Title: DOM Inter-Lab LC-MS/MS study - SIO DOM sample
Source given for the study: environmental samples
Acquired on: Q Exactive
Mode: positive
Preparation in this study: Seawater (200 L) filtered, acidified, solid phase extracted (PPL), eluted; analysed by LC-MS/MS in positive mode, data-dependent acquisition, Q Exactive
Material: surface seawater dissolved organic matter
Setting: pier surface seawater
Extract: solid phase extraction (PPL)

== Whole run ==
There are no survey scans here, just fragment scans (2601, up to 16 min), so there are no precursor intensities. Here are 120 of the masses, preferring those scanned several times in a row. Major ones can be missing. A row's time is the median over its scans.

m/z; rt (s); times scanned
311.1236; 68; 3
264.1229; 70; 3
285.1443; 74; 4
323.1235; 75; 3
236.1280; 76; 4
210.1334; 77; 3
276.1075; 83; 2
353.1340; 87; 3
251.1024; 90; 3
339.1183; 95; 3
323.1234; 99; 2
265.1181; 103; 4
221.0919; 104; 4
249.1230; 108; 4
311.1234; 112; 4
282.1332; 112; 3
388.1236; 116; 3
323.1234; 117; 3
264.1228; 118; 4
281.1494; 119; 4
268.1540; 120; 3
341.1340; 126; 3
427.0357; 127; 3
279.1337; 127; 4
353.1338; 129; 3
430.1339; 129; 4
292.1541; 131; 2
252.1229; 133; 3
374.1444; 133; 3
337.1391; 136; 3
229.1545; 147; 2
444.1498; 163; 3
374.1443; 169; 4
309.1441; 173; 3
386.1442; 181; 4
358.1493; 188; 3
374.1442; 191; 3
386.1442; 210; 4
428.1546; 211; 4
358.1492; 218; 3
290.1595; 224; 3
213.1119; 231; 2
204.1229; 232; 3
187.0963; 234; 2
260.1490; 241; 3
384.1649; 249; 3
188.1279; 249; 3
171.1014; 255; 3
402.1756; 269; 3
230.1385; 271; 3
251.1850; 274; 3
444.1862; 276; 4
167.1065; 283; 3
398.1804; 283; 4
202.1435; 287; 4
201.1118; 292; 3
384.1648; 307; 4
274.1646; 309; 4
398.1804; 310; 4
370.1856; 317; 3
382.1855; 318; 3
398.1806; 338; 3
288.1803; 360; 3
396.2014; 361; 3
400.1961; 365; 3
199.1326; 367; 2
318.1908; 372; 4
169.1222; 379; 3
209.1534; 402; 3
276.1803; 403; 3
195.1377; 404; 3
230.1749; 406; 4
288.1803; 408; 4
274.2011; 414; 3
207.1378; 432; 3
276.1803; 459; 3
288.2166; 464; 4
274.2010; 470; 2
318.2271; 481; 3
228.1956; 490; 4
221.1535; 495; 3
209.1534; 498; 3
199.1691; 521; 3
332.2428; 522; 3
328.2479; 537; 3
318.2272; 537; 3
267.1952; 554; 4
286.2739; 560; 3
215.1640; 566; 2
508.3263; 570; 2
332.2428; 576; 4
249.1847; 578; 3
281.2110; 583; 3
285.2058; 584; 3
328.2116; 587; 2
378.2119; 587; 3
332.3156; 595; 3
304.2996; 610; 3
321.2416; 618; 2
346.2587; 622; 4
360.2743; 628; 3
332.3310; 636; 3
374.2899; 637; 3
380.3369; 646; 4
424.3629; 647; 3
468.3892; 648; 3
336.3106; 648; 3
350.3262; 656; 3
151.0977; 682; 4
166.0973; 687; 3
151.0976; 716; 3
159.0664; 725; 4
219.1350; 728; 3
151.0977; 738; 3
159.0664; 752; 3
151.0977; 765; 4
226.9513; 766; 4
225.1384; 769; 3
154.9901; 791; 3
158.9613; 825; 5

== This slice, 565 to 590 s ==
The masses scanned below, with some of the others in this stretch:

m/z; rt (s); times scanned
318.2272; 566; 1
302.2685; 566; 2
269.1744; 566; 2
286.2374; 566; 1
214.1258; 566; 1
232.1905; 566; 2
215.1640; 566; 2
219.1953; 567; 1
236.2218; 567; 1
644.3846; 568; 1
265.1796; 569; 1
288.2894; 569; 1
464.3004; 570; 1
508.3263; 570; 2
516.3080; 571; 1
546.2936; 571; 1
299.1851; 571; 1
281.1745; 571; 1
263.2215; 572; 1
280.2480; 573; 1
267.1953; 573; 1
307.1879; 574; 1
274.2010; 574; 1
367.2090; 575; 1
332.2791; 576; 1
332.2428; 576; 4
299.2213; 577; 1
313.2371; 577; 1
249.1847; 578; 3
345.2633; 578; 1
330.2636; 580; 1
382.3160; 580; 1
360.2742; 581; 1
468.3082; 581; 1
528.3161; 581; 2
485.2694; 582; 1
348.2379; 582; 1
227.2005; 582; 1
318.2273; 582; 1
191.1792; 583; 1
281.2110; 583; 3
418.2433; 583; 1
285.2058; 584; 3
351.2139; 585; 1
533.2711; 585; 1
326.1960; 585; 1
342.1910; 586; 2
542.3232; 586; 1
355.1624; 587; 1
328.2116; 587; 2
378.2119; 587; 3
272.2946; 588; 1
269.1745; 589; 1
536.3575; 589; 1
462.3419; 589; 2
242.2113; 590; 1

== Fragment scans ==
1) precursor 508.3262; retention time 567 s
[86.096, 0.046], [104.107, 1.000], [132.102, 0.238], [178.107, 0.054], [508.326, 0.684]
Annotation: Likely CCC=CCC=CCC=CCC=CCC=CCC(=O)OCC(O)COC(OCC[N+](C)(C)C)C(=O)[O-] or a close isomer (C28H45NO7, [M+H]+).
Peaks: m/z 86.096 C5H12N+; m/z 104.107 C5H14NO+; m/z 132.102 C6H14NO2+; m/z 178.107 C7H16NO4+; m/z 508.326 precursor

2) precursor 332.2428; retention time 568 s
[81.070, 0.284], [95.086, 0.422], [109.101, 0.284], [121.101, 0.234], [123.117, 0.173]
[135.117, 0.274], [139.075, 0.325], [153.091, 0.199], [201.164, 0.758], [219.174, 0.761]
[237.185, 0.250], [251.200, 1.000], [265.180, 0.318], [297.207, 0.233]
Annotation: C17H34NO5+; most likely C17H30O5 as [M+NH4]+. No structure assigned.
Peaks: m/z 81.070 C6H9+; m/z 95.086 C7H11+; m/z 109.101 C8H13+; m/z 123.117 C9H15+; m/z 135.117 C10H15+; m/z 139.075 C8H11O2+; m/z 153.091 C9H13O2+; m/z 201.164 C15H21+; m/z 219.174 C15H23O+; m/z 237.185 C15H25O2+; m/z 251.200 C16H27O2+; m/z 265.180 C16H25O3+; m/z 297.207 C17H29O4+ (H2O + NH3 lost)

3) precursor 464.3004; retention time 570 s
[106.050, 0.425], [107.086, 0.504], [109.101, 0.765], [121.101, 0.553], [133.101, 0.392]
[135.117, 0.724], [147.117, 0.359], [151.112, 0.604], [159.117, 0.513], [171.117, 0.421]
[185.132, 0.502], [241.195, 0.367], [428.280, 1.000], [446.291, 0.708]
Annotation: The ion is C26H42NO6+.
Peaks: m/z 106.050 C3H8NO3+; m/z 107.086 C8H11+; m/z 109.101 C8H13+; m/z 133.101 C10H13+; m/z 135.117 C10H15+; m/z 147.117 C11H15+; m/z 151.112 C10H15O+; m/z 159.117 C12H15+; m/z 171.117 C13H15+; m/z 185.132 C14H17+; m/z 241.195 C18H25+; m/z 428.280 C26H38NO4+ (2 H2O lost); m/z 446.291 C26H40NO5+ (H2O lost)

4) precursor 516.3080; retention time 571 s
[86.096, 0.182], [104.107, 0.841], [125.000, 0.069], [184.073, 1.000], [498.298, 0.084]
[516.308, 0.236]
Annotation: Fragments are those of a lysophosphatidylcholine. Mass fits LPC 18:4, C26H46NO7P, as [M+H]+.
Peaks: m/z 86.096 C5H12N+; m/z 104.107 C5H14NO+; m/z 125.000 C2H6O4P+; m/z 184.073 C5H15NO4P+; m/z 498.298 C26H45NO6P+ (H2O lost); m/z 516.308 precursor

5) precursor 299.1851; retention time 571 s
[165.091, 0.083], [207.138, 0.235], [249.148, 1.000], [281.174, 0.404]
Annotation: C16H27O5+; most likely C16H26O5 as [M+H]+. No structure assigned.
Peaks: m/z 165.091 C10H13O2+ (C6H14O3 lost); m/z 207.138 C13H19O2+ (C3H8O3 lost); m/z 249.148 C15H21O3+; m/z 281.174 C16H25O4+ (H2O lost)

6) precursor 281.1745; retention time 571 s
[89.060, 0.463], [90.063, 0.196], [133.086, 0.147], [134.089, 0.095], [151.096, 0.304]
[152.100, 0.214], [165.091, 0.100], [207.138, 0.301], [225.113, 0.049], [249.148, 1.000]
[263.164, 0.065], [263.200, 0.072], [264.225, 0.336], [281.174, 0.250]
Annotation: The ion is C16H25O4+.
Peaks: m/z 151.096 C6H15O4+ (C10H10 lost); m/z 165.091 C10H13O2+ (C6H12O2 lost); m/z 207.138 C13H19O2+ (C3H6O2 lost); m/z 225.113 C12H17O4+ (C4H8 lost); m/z 249.148 C15H21O3+ (CH4O lost); m/z 263.164 C16H23O3+ (H2O lost); m/z 281.174 precursor

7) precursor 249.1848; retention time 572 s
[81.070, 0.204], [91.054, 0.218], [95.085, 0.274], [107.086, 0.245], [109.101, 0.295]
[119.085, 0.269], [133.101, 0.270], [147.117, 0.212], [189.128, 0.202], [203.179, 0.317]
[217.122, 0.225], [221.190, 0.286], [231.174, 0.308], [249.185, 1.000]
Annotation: The ion is C16H25O2+.
Peaks: m/z 81.070 C6H9+ (C10H16O2 lost); m/z 91.054 C7H7+ (C9H18O2 lost); m/z 95.085 C7H11+ (C9H14O2 lost); m/z 107.086 C8H11+ (C8H14O2 lost); m/z 109.101 C8H13+ (C8H12O2 lost); m/z 119.085 C9H11+ (C7H14O2 lost); m/z 133.101 C10H13+ (C6H12O2 lost); m/z 147.117 C11H15+ (C5H10O2 lost); m/z 189.128 C13H17O+ (C3H8O lost); m/z 203.179 C15H23+ (CH2O2 lost); m/z 221.190 C15H25O+ (CO lost); m/z 231.174 C16H23O+ (H2O lost); m/z 249.185 precursor

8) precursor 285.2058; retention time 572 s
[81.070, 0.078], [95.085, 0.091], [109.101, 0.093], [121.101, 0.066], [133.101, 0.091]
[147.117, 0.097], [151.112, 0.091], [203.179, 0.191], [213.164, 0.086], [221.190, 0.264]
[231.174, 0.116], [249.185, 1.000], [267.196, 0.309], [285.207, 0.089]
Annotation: The ion is C16H29O4+.
Peaks: m/z 81.070 C6H9+; m/z 95.085 C7H11+ (C9H18O4 lost); m/z 109.101 C8H13+ (C8H16O4 lost); m/z 133.101 C10H13+; m/z 147.117 C11H15+; m/z 151.112 C10H15O+ (C6H14O3 lost); m/z 203.179 C15H23+; m/z 213.164 C16H21+; m/z 221.190 C15H25O+ (CH2O2 + H2O lost); m/z 231.174 C16H23O+ (3 H2O lost); m/z 249.185 C16H25O2+ (2 H2O lost); m/z 267.196 C16H27O3+ (H2O lost); m/z 285.207 precursor

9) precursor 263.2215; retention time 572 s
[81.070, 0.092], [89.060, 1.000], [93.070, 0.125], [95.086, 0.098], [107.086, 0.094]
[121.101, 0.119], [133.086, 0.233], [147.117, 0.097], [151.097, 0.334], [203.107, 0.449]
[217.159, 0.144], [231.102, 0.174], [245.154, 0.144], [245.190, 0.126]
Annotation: C14H31O4+; most likely C14H30O4 as [M+H]+. No structure assigned. Likely class: Organooxygen compounds.
Peaks: m/z 81.070 C6H9+; m/z 93.070 C7H9+; m/z 95.086 C7H11+; m/z 107.086 C8H11+; m/z 147.117 C11H15+; m/z 151.097 C6H15O4+ (C8H16 lost)
Possible structures for C14H30O4 [M+H]+ (probability): 19% 2-[2-(2-octoxyethoxy)ethoxy]ethanol, CCCCCCCCOCCOCCOCCO; 81% none of these

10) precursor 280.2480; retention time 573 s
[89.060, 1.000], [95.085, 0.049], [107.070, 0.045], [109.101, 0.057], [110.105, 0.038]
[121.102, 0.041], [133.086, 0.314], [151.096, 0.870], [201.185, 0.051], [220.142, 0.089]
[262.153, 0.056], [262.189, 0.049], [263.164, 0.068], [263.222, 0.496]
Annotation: Comes out with scan 9, and the two masses fit one molecule, C14H30O4, as [M+H]+ there and [M+NH4]+ here. Tentatively 2-[2-(2-octoxyethoxy)ethoxy]ethanol, CCCCCCCCOCCOCCOCCO or a related isomer (C14H30O4, [M+NH4]+). Likely class: Organooxygen compounds.
Peaks: m/z 95.085 C7H11+; m/z 107.070 C4H11O3+ (C10H23NO lost); m/z 109.101 C8H13+; m/z 151.096 C6H15O4+ (C8H19N lost); m/z 201.185 C12H25O2+; m/z 263.222 C14H31O4+ (NH3 lost)
Possible structures for C14H30O4 [M+NH4]+ (probability): 43% 2-[2-(2-octoxyethoxy)ethoxy]ethanol, CCCCCCCCOCCOCCOCCO; 57% none of these

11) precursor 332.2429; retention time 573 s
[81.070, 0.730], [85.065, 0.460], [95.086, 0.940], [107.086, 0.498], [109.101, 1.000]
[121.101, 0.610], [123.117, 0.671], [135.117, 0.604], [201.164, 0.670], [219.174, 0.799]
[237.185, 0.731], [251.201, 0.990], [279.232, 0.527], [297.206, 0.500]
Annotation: C17H34NO5+; most likely C17H30O5 as [M+NH4]+. No structure assigned.
Peaks: m/z 81.070 C6H9+; m/z 85.065 C5H9O+; m/z 95.086 C7H11+; m/z 107.086 C8H11+; m/z 109.101 C8H13+; m/z 123.117 C9H15+; m/z 135.117 C10H15+; m/z 201.164 C15H21+; m/z 219.174 C15H23O+; m/z 237.185 C15H25O2+; m/z 251.201 C16H27O2+; m/z 297.206 C17H29O4+ (H2O + NH3 lost)

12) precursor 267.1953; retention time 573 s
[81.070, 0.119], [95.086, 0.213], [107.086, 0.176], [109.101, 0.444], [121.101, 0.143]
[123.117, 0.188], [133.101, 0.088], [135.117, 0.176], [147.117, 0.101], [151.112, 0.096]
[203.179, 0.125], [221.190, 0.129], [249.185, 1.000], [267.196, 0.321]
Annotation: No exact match. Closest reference: FA 18:2;O ([M+H]+ 297.2424), shifted by -30.0470 (-C2H6). Formula C16H26O3, [M+H]+. The formula is firmer than the structure.
Peaks: m/z 81.070 C6H9+ (C10H18O3 lost); m/z 95.086 C7H11+ (C9H16O3 lost); m/z 107.086 C8H11+ (C8H16O3 lost); m/z 109.101 C8H13+ (C8H14O3 lost); m/z 123.117 C9H15+ (C7H12O3 lost); m/z 133.101 C10H13+ (C6H14O3 lost); m/z 135.117 C10H15+ (C6H12O3 lost); m/z 147.117 C11H15+ (C5H12O3 lost); m/z 151.112 C10H15O+ (C6H12O2 lost); m/z 203.179 C15H23+ (CH2O2 + H2O lost); m/z 221.190 C15H25O+ (CH2O2 lost); m/z 249.185 C16H25O2+ (H2O lost); m/z 267.196 precursor

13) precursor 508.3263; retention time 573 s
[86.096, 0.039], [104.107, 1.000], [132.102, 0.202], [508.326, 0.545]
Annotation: Likely CCC=CCC=CCC=CCC=CCC=CCC(=O)OCC(O)COC(OCC[N+](C)(C)C)C(=O)[O-] or a close isomer (C28H45NO7, [M+H]+).
Peaks: m/z 104.107 C5H14NO+; m/z 132.102 C6H14NO2+; m/z 508.326 precursor

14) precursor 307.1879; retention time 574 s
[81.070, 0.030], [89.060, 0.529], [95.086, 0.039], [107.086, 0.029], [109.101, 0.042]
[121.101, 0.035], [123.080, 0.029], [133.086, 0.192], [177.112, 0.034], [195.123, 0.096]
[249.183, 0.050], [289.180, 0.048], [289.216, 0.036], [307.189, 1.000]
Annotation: Best ion formula, uncertain: C16H28NaO4+.
Peaks: m/z 81.070 C6H9+; m/z 95.086 C7H11+; m/z 107.086 C8H11+; m/z 109.101 C8H13+ (C8H15NaO4 lost); m/z 249.183 C14H26NaO2+ (C2H2O2 lost); m/z 307.189 precursor

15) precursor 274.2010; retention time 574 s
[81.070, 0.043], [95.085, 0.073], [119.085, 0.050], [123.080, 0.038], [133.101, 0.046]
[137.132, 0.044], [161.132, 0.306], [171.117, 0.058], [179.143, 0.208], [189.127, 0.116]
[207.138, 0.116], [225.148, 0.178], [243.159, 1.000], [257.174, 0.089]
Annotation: The ion is C14H28NO4+.
Peaks: m/z 81.070 C6H9+ (C8H19NO4 lost); m/z 95.085 C7H11+ (C7H17NO4 lost); m/z 119.085 C9H11+; m/z 133.101 C10H13+; m/z 137.132 C10H17+ (C4H11NO4 lost); m/z 161.132 C12H17+; m/z 171.117 C13H15+; m/z 179.143 C12H19O+; m/z 189.127 C13H17O+; m/z 207.138 C13H19O2+; m/z 225.148 C13H21O3+; m/z 243.159 C13H23O4+ (CH5N lost); m/z 257.174 C14H25O4+ (NH3 lost)

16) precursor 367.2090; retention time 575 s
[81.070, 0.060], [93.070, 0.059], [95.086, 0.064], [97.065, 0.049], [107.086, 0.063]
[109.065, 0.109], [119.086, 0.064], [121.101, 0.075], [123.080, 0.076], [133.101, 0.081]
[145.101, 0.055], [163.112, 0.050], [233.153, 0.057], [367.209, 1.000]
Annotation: The ion is C18H32NaO6+. Another ion of the same compound would help confirm this.
Peaks: m/z 81.070 C6H9+; m/z 93.070 C7H9+; m/z 95.086 C7H11+; m/z 97.065 C6H9O+; m/z 107.086 C8H11+; m/z 109.065 C7H9O+; m/z 119.086 C9H11+; m/z 133.101 C10H13+; m/z 145.101 C11H13+; m/z 163.112 C11H15O+; m/z 233.153 C15H21O2+; m/z 367.209 precursor

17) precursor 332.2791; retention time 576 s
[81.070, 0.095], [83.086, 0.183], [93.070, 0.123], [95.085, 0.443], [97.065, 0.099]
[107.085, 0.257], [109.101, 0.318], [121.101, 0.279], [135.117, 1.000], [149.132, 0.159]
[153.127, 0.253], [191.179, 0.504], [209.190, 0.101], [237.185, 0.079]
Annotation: C18H38NO4+; most likely C18H34O4 as [M+NH4]+. No structure assigned.
Peaks: m/z 81.070 C6H9+; m/z 83.086 C6H11+; m/z 93.070 C7H9+; m/z 95.085 C7H11+; m/z 97.065 C6H9O+; m/z 107.085 C8H11+; m/z 109.101 C8H13+; m/z 135.117 C10H15+; m/z 149.132 C11H17+; m/z 153.127 C10H17O+; m/z 237.185 C15H25O2+
Possible structures for C18H34O4 [M+NH4]+ (probability): 29% CC(C)CC(C)(C#CC(C)(CC(C)C)OCCO)OCCO; 71% none of these

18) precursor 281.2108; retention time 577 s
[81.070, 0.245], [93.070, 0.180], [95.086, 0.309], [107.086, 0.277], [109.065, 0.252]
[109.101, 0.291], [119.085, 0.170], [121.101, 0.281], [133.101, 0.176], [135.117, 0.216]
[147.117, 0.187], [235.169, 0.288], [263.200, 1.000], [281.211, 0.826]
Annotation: The ion is C17H29O3+.
Peaks: m/z 81.070 C6H9+; m/z 93.070 C7H9+ (C10H20O3 lost); m/z 95.086 C7H11+ (C10H18O3 lost); m/z 107.086 C8H11+ (C9H18O3 lost); m/z 109.065 C7H9O+ (C10H20O2 lost); m/z 109.101 C8H13+ (C9H16O3 lost); m/z 119.085 C9H11+ (C8H18O3 lost); m/z 133.101 C10H13+ (C7H16O3 lost); m/z 135.117 C10H15+ (C7H14O3 lost); m/z 147.117 C11H15+ (C6H14O3 lost); m/z 235.169 C15H23O2+ (C2H6O lost); m/z 263.200 C17H27O2+ (H2O lost); m/z 281.211 precursor

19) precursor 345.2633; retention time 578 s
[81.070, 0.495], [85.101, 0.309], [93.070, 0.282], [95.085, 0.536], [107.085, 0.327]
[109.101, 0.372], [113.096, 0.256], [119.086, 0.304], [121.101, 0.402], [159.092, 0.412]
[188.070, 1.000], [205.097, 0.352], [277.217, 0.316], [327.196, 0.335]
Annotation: Best ion formula, uncertain: C19H37O5+.
Peaks: m/z 81.070 C6H9+; m/z 85.101 C6H13+; m/z 93.070 C7H9+; m/z 95.085 C7H11+; m/z 107.085 C8H11+; m/z 109.101 C8H13+; m/z 113.096 C7H13O+; m/z 119.086 C9H11+; m/z 277.217 C18H29O2+

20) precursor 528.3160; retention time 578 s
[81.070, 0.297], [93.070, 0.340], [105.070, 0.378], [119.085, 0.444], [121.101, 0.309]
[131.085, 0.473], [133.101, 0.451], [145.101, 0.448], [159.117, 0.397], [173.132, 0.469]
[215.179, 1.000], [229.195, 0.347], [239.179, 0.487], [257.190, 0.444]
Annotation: Best ion formula, uncertain: C27H46NO9+.
Peaks: m/z 81.070 C6H9+; m/z 93.070 C7H9+; m/z 105.070 C8H9+; m/z 119.085 C9H11+; m/z 131.085 C10H11+; m/z 133.101 C10H13+; m/z 145.101 C11H13+; m/z 159.117 C12H15+; m/z 173.132 C13H17+; m/z 215.179 C16H23+; m/z 229.195 C17H25+; m/z 239.179 C18H23+; m/z 257.190 C18H25O+

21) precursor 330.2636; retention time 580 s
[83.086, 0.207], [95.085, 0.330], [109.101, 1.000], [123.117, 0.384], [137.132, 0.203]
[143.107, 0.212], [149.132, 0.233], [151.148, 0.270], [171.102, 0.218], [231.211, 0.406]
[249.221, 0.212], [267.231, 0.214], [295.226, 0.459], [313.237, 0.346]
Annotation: C18H36NO4+; most likely C18H32O4 as [M+NH4]+. No structure assigned.
Peaks: m/z 83.086 C6H11+; m/z 95.085 C7H11+; m/z 109.101 C8H13+; m/z 123.117 C9H15+; m/z 137.132 C10H17+ (C8H19NO4 lost); m/z 143.107 C8H15O2+ (C10H21NO2 lost); m/z 149.132 C11H17+; m/z 151.148 C11H19+ (C7H17NO4 lost); m/z 171.102 C9H15O3+ (C9H21NO lost); m/z 231.211 C17H27+; m/z 249.221 C17H29O+; m/z 267.231 C17H31O2+ (CH5NO2 lost); m/z 313.237 C18H33O4+ (NH3 lost)

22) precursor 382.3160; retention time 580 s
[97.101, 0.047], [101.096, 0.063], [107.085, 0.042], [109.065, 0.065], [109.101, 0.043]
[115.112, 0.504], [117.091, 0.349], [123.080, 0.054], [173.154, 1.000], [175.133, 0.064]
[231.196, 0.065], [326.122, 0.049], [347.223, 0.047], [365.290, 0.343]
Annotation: C19H44NO6+; most likely C19H40O6 as [M+NH4]+. No structure assigned. Likely class: Organooxygen compounds.
Peaks: m/z 97.101 C7H13+; m/z 101.096 C6H13O+; m/z 107.085 C8H11+; m/z 109.065 C7H9O+; m/z 109.101 C8H13+; m/z 115.112 C7H15O+; m/z 117.091 C6H13O2+; m/z 173.154 C10H21O2+; m/z 175.133 C9H19O3+; m/z 365.290 C19H41O6+ (NH3 lost)
Possible structures for C19H40O6 [M+NH4]+ (probability): 47% 5,8,11,14-tetramethyl-4,7,10,13,16-pentaoxaicosan-2-ol, CCCCOCC(C)OCC(C)OCC(C)OCC(C)OCC(C)O; 11% CCCCOC(C)COC(C)COC(C)COC(C)COC(C)CO; 9% CC(C)COC(C)COC(C)COC(C)COC(C)COC(C)CO; 33% none of these

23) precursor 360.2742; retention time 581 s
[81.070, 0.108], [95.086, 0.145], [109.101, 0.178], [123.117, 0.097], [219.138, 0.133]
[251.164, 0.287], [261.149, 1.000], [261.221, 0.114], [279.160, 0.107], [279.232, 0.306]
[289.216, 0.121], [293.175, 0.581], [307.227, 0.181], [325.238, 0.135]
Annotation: C19H38NO5+; most likely C19H34O5 as [M+NH4]+. No structure assigned. Some main peaks are unassigned, so the spectrum may be mixed.

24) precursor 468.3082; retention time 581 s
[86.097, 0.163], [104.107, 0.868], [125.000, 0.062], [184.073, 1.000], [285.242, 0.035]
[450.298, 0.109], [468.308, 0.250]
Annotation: Level 3: LPC 14:0 | C22H46NO7P | [M+H]+.
Peaks: m/z 86.097 C5H12N+; m/z 104.107 C5H14NO+; m/z 125.000 C2H6O4P+; m/z 184.073 C5H15NO4P+; m/z 450.298 C22H45NO6P+ (H2O lost); m/z 468.308 precursor

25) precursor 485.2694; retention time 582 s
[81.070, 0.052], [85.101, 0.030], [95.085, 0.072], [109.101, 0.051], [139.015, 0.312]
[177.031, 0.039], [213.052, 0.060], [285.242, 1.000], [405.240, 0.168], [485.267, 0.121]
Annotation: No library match. Formula: undetermined. Low-mass fragments fit 109.101 C8H13+, 95.085 C7H11+, 81.070 C6H9+.

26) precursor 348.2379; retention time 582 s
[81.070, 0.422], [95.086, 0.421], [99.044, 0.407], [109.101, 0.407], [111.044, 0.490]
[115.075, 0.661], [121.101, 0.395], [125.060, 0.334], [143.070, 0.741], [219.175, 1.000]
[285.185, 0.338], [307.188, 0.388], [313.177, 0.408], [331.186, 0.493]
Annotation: C17H34NO6+; most likely C17H30O6 as [M+NH4]+. No structure assigned.
Peaks: m/z 81.070 C6H9+; m/z 95.086 C7H11+; m/z 99.044 C5H7O2+; m/z 109.101 C8H13+; m/z 111.044 C6H7O2+; m/z 115.075 C6H11O2+; m/z 125.060 C7H9O2+; m/z 143.070 C7H11O3+; m/z 219.175 C15H23O+

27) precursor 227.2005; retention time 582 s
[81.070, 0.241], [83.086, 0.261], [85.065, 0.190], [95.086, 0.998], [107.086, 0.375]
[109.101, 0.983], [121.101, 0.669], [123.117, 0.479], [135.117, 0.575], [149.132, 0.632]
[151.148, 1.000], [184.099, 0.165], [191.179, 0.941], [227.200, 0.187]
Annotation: The ion is C14H27O2+.
Peaks: m/z 81.070 C6H9+ (C8H18O2 lost); m/z 83.086 C6H11+ (C8H16O2 lost); m/z 85.065 C5H9O+ (C9H18O lost); m/z 95.086 C7H11+ (C7H16O2 lost); m/z 107.086 C8H11+; m/z 109.101 C8H13+ (C6H14O2 lost); m/z 123.117 C9H15+ (C5H12O2 lost); m/z 149.132 C11H17+; m/z 151.148 C11H19+ (C3H8O2 lost); m/z 191.179 C14H23+ (2 H2O lost); m/z 227.200 precursor

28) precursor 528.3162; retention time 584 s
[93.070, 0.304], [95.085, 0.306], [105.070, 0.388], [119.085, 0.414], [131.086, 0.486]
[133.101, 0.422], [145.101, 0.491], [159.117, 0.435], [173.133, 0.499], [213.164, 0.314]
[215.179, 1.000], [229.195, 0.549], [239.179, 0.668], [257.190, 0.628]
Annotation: Best ion formula, uncertain: C27H46NO9+.
Peaks: m/z 93.070 C7H9+; m/z 95.085 C7H11+; m/z 105.070 C8H9+; m/z 119.085 C9H11+; m/z 131.086 C10H11+; m/z 133.101 C10H13+; m/z 145.101 C11H13+; m/z 159.117 C12H15+; m/z 173.133 C13H17+; m/z 213.164 C16H21+; m/z 215.179 C16H23+; m/z 229.195 C17H25+; m/z 239.179 C18H23+; m/z 257.190 C18H25O+

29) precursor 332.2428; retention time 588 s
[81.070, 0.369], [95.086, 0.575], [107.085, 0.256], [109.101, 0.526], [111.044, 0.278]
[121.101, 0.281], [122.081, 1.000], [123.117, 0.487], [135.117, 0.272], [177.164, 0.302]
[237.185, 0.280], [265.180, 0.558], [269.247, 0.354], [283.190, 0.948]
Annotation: Best ion formula, uncertain: C17H34NO5+.
Peaks: m/z 81.070 C6H9+; m/z 95.086 C7H11+; m/z 107.085 C8H11+; m/z 109.101 C8H13+; m/z 111.044 C6H7O2+; m/z 122.081 C4H12NO3+; m/z 123.117 C9H15+; m/z 135.117 C10H15+; m/z 177.164 C13H21+; m/z 237.185 C15H25O2+; m/z 265.180 C16H25O3+; m/z 283.190 C16H27O4+

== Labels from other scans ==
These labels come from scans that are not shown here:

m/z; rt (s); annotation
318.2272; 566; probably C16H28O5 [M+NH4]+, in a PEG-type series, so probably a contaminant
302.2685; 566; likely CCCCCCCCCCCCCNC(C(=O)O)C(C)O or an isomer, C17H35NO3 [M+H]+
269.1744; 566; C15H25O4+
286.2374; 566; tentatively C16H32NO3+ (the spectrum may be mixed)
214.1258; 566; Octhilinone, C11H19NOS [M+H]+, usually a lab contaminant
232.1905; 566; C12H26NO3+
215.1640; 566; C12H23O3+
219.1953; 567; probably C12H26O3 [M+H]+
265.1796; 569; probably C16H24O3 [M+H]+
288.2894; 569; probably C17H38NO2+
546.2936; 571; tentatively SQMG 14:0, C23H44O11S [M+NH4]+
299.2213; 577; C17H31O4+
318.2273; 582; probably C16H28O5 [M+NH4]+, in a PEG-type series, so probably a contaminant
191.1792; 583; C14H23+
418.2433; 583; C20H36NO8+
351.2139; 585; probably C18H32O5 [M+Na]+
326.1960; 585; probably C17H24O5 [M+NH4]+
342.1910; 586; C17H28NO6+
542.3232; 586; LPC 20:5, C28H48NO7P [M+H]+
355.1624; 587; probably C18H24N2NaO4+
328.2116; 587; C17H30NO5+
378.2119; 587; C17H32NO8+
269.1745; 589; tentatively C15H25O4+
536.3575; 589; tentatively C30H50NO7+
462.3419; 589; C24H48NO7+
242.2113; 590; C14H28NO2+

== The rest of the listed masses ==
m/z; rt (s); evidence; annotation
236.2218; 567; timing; probably [M+NH4]+ of the molecule that gives 219.1953 (C12H26O3)
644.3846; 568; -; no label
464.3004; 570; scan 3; C26H42NO6+
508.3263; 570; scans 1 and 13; likely CCC=CCC=CCC=CCC=CCC=CCC(=O)OCC(O)COC(OCC[N+](C)(C)C)C(=O)[O-] or an isomer, C28H45NO7 [M+H]+
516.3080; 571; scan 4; LPC 18:4, C26H46NO7P [M+H]+
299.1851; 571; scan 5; probably C16H26O5 [M+H]+
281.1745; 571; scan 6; C16H25O4+
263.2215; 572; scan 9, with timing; probably [M+H]+ of the molecule that gives 280.2480 (tentatively 2-[2-(2-octoxyethoxy)ethoxy]ethanol or an isomer), usually a lab contaminant
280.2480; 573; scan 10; tentatively 2-[2-(2-octoxyethoxy)ethoxy]ethanol or an isomer, C14H30O4 [M+NH4]+, usually a lab contaminant
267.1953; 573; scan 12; probably C16H26O3 [M+H]+
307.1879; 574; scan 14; tentatively C16H28NaO4+
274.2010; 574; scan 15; C14H28NO4+, in a PEG-type series, so probably a contaminant
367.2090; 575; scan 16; probably C18H32NaO6+
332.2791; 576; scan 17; probably C18H34O4 [M+NH4]+
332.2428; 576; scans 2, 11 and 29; probably C17H30O5 [M+NH4]+
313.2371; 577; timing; probably [M+H]+ of the molecule that gives 330.2636 (C18H32O4)
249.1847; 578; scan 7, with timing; probably [M+H-H2O]+ of the molecule that gives 267.1953 (C16H26O3)
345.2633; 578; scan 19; tentatively C19H37O5+
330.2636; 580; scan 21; probably C18H32O4 [M+NH4]+
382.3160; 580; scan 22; probably C19H40O6 [M+NH4]+
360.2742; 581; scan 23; probably C19H34O5 [M+NH4]+ (the spectrum may be mixed)
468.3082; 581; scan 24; LPC 14:0, C22H46NO7P [M+H]+
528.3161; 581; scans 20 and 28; tentatively C27H46NO9+
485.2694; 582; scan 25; no label
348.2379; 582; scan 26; probably C17H30O6 [M+NH4]+
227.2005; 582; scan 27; C14H27O2+
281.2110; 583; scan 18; C17H29O3+
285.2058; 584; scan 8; C16H29O4+
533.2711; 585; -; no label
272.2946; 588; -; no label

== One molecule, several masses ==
- At 567 s, 2 masses probably come from one molecule, C12H26O3: 219.1953 [M+H]+ and 236.2218 [M+NH4]+.
- At 573 s, 2 masses probably come from one molecule, tentatively 2-[2-(2-octoxyethoxy)ethoxy]ethanol or an isomer (C14H30O4), usually a lab contaminant: 280.2480 [M+NH4]+ and 263.2215 [M+H]+.
- At 573 s, 2 masses probably come from one molecule, C16H26O3: 267.1953 [M+H]+ and 249.1847 [M+H-H2O]+.
- At 580 s, 2 masses probably come from one molecule, C18H32O4: 330.2636 [M+NH4]+ and 313.2371 [M+H]+.